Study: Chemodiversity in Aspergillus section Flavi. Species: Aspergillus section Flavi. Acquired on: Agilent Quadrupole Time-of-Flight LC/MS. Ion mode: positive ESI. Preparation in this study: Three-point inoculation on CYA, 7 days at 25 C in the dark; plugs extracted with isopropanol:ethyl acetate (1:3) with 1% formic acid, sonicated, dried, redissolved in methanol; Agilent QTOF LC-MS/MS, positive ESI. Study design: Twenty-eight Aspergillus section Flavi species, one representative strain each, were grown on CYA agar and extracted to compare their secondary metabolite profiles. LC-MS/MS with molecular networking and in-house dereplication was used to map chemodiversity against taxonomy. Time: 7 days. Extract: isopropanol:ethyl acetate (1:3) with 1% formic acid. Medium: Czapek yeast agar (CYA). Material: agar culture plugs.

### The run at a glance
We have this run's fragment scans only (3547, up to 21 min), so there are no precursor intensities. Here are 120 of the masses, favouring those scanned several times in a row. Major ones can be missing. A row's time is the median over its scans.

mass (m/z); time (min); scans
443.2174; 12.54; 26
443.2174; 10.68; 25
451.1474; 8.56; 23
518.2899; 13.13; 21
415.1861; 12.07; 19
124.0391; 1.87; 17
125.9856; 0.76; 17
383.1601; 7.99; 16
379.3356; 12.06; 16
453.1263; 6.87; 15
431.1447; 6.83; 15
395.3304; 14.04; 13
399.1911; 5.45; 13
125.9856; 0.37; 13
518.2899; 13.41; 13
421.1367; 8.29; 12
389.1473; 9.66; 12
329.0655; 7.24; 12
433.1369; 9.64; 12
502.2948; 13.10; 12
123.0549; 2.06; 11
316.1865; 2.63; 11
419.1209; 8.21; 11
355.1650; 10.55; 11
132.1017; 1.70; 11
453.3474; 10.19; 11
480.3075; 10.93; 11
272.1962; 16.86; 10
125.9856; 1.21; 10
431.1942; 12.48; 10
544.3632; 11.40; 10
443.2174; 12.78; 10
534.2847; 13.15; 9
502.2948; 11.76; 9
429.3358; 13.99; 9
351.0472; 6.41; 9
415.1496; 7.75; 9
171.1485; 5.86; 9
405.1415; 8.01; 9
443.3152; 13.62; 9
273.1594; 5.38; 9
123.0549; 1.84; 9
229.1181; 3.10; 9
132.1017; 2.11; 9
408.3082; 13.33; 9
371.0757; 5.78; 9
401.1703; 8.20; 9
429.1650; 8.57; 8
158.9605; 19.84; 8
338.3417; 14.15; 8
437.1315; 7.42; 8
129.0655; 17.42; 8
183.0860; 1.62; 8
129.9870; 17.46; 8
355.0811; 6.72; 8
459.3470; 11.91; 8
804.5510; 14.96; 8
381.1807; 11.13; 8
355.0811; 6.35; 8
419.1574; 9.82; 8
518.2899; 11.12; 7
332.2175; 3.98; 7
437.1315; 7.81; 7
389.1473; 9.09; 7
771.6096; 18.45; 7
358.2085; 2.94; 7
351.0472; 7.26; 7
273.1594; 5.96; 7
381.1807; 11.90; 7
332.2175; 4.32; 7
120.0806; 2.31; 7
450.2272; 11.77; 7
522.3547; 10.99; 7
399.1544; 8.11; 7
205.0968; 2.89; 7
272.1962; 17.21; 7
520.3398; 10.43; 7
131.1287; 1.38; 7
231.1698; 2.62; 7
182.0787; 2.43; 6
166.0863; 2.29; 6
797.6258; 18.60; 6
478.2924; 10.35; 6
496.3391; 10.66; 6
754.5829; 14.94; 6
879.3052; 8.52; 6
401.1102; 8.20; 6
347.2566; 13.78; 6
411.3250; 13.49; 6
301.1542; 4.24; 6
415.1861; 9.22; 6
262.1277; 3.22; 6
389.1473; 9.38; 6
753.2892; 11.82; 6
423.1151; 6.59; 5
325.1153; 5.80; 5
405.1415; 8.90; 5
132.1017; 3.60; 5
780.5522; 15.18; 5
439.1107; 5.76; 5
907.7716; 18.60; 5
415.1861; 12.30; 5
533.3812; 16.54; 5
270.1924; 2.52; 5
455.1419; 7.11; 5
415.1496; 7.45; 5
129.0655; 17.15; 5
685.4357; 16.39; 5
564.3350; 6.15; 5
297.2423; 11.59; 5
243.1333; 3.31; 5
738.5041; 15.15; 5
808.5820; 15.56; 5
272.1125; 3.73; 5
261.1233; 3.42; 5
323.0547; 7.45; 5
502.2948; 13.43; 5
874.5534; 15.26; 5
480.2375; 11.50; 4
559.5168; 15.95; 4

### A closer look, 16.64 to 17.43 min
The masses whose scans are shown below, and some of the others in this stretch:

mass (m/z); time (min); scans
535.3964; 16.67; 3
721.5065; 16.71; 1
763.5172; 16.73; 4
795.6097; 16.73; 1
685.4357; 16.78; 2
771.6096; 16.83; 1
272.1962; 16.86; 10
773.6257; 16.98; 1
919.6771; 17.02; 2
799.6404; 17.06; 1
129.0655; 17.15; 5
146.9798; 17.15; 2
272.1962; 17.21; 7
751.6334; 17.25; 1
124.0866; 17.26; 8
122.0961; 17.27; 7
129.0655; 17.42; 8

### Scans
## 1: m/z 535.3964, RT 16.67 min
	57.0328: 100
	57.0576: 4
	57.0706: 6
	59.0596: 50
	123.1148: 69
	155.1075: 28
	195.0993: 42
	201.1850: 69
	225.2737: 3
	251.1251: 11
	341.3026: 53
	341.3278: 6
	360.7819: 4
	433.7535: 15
Fragments with one fitting formula: 59.0596 C2H7N2+, 57.0328 C3H5O+.

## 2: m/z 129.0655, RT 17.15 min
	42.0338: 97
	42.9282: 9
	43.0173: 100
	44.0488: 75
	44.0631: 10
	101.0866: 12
The ion is C5H9N2O2+.
Annotated peaks:
44.0488 = C2H6N+ loss of C3H3NO2
43.0173 = C2H3O+ loss of C3H6N2O
42.0338 = C2H4N+ loss of C3H5NO2

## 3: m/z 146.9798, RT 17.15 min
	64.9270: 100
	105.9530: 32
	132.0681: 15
Reads as inorganic or metal-containing ion.

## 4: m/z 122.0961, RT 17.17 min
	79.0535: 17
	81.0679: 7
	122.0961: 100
The ion is C8H12N+. Class: Pyridines and derivatives. This scan alone may not settle the call.
Annotated peaks:
122.0961 = C8H12N+ (precursor)
79.0535 = C6H7+ loss of C2H5N

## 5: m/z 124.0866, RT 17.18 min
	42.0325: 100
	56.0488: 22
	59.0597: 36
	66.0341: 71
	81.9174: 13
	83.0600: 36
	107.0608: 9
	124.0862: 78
The ion is C6H10N3+.
Annotated peaks:
124.0862 = C6H10N3+ (precursor)
107.0608 = C6H7N2+ loss of NH3
83.0600 = C4H7N2+ loss of C2H3N
66.0341 = C4H4N+ loss of C2H6N2
59.0597 = C2H7N2+ loss of C4H3N
56.0488 = C3H6N+ loss of C3H4N2

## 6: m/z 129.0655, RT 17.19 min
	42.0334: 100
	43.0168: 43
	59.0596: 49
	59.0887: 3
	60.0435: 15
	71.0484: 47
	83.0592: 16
The ion is C5H9N2O2+.
Annotated peaks:
71.0484 = C4H7O+ loss of CH2N2O
60.0435 = C2H6NO+ loss of C3H3NO
59.0596 = C2H7N2+ loss of C3H2O2
43.0168 = C2H3O+ loss of C3H6N2O
42.0334 = C2H4N+ loss of C3H5NO2

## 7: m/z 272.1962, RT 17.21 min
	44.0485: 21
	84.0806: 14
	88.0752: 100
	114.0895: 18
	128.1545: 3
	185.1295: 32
C13H26N3O3+; most likely C13H25N3O3 as [M+H]+. No structure assigned. This scan alone may not settle the call.
Annotated peaks:
88.0752 = C4H10NO+ loss of C9H16N2O2
84.0806 = C5H10N+ loss of C8H16N2O3
44.0485 = C2H6N+

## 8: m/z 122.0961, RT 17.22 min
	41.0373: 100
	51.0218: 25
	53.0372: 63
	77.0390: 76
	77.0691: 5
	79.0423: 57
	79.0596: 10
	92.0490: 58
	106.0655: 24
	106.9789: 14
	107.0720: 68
The ion is C8H12N+.
Annotated peaks:
107.0720 = C7H9N+•
106.0655 = C7H8N+ loss of CH4
92.0490 = C6H6N+ loss of C2H6
79.0423 = C5H5N+•
77.0390 = C6H5+ loss of C2H7N

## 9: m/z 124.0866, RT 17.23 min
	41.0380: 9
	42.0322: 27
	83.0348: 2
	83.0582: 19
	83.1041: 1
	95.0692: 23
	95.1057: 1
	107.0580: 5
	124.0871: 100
The ion is C6H10N3+. This scan alone may not settle the call.

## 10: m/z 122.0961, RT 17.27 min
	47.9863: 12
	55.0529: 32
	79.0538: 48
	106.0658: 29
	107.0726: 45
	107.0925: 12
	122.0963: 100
C8H12N+; most likely C8H11N as [M+H]+. No structure assigned.
Annotated peaks:
122.0963 = C8H12N+ (precursor)
107.0726 = C7H9N+•
106.0658 = C7H8N+ loss of CH4
79.0538 = C6H7+ loss of C2H5N
Chance of each structure for C8H11N [M+H]+:
2,4,6-Trimethylpyridine, Cc1cc(C)nc(C)c1: 0.29
3,5-Xylidine, Cc1cc(C)cc(N)c1: 0.12
2,5-Xylidine, Cc1ccc(C)c(N)c1: 0.09
other: 0.50

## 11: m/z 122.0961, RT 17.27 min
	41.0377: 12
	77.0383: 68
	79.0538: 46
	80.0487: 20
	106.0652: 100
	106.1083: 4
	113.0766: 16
C8H12N+; most likely C8H11N as [M+H]+. No structure assigned.
Annotated peaks:
106.0652 = C7H8N+ loss of CH4
80.0487 = C5H6N+ loss of C3H6
79.0538 = C6H7+ loss of C2H5N
77.0383 = C6H5+ loss of C2H7N
41.0377 = C3H5+ loss of C5H7N
Chance of each structure for C8H11N [M+H]+:
2,4,6-Trimethylpyridine, Cc1cc(C)nc(C)c1: 0.09
2,3,5-Trimethylpyridine, Cc1cnc(C)c(C)c1: 0.07
2,4,5-trimethylpyridine, Cc1cc(C)c(C)cn1: 0.06
2,3,6-trimethylpyridine, Cc1ccc(C)c(C)n1: 0.05
other: 0.73

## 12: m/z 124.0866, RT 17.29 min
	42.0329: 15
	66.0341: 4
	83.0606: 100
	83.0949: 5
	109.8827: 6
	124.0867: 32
The ion is C6H10N3+.
Annotated peaks:
124.0867 = C6H10N3+ (precursor)
83.0606 = C4H7N2+ loss of C2H3N
42.0329 = C2H4N+ loss of C4H6N2

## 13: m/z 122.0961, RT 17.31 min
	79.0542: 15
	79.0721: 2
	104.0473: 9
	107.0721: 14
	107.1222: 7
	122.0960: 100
C8H12N+; most likely C8H11N as [M+H]+. No structure assigned.
Annotated peaks:
122.0960 = C8H12N+ (precursor)
107.0721 = C7H9N+•
79.0542 = C6H7+ loss of C2H5N
Chance of each structure for C8H11N [M+H]+:
2,5-Xylidine, Cc1ccc(C)c(N)c1: 0.33
3,5-Xylidine, Cc1cc(C)cc(N)c1: 0.16
3,4-Dimethylaniline, Cc1ccc(N)cc1C: 0.12
other: 0.39

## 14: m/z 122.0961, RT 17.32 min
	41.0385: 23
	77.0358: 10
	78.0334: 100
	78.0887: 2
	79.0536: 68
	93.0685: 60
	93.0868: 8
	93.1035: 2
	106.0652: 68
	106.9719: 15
C8H12N+; most likely C8H11N as [M+H]+. No structure assigned.
Annotated peaks:
106.0652 = C7H8N+ loss of CH4
79.0536 = C6H7+ loss of C2H5N
78.0334 = C5H4N+ loss of C3H8
41.0385 = C3H5+ loss of C5H7N
Chance of each structure for C8H11N [M+H]+:
5-Ethyl-2-methylpyridine, CCc1ccc(C)nc1: 0.41
2-ethyl-6-methylpyridine, CCc1cccc(C)n1: 0.14
2-Ethyl-5-methylpyridine, CCc1ccc(C)cn1: 0.09
other: 0.36

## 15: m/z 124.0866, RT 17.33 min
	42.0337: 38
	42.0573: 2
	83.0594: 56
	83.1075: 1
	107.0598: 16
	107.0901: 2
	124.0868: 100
The ion is C6H10N3+. This scan alone may not settle the call.
Annotated peaks:
124.0868 = C6H10N3+ (precursor)
107.0598 = C6H7N2+ loss of NH3
83.0594 = C4H7N2+ loss of C2H3N
42.0337 = C2H4N+ loss of C4H6N2

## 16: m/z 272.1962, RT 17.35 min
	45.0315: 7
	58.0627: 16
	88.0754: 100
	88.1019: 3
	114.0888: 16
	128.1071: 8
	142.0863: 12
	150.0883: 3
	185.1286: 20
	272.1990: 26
Ranked ion formulas (unconfirmed): C13H26N3O3+, score 0.59. Top candidate: [M+H]+ of C13H25N3O3. If C13H26N3O3+: fragments: 185.1286 C9H17N2O2+, 142.0863 C7H12NO2+, 128.1071 C7H14NO+, 88.0754 C4H10NO+.

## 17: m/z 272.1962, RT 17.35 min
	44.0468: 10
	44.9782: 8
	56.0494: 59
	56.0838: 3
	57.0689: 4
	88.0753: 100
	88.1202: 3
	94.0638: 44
Fragments with one fitting formula: 88.0753 C4H10NO+, 56.0494 C3H6N+.

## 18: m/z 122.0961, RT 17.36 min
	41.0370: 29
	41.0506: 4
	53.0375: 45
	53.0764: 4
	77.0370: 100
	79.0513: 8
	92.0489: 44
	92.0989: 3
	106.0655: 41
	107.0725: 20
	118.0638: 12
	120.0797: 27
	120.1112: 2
The ion is C8H12N+. This scan alone may not settle the call.

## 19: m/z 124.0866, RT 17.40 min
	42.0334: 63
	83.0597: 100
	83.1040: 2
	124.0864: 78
The ion is C6H10N3+. Class: Organonitrogen compounds.
Annotated peaks:
124.0864 = C6H10N3+ (precursor)
83.0597 = C4H7N2+ loss of C2H3N
42.0334 = C2H4N+ loss of C4H6N2

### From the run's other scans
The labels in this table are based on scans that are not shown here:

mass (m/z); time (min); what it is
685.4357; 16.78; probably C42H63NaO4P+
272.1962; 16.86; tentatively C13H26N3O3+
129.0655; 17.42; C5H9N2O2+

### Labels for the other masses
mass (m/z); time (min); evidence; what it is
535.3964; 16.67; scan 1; no label
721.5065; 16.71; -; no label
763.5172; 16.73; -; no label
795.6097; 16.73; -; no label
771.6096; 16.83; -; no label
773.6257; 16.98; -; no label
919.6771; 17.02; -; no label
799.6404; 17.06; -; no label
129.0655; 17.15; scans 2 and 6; C5H9N2O2+
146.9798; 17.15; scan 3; probably an inorganic or metal-containing ion
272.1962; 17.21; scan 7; probably C13H25N3O3 [M+H]+
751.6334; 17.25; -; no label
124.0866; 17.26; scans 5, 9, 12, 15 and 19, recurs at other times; C6H10N3+ (perhaps background, or a peak's tail)
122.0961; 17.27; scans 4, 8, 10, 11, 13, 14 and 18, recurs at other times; probably C8H11N [M+H]+ (perhaps background, or a peak's tail)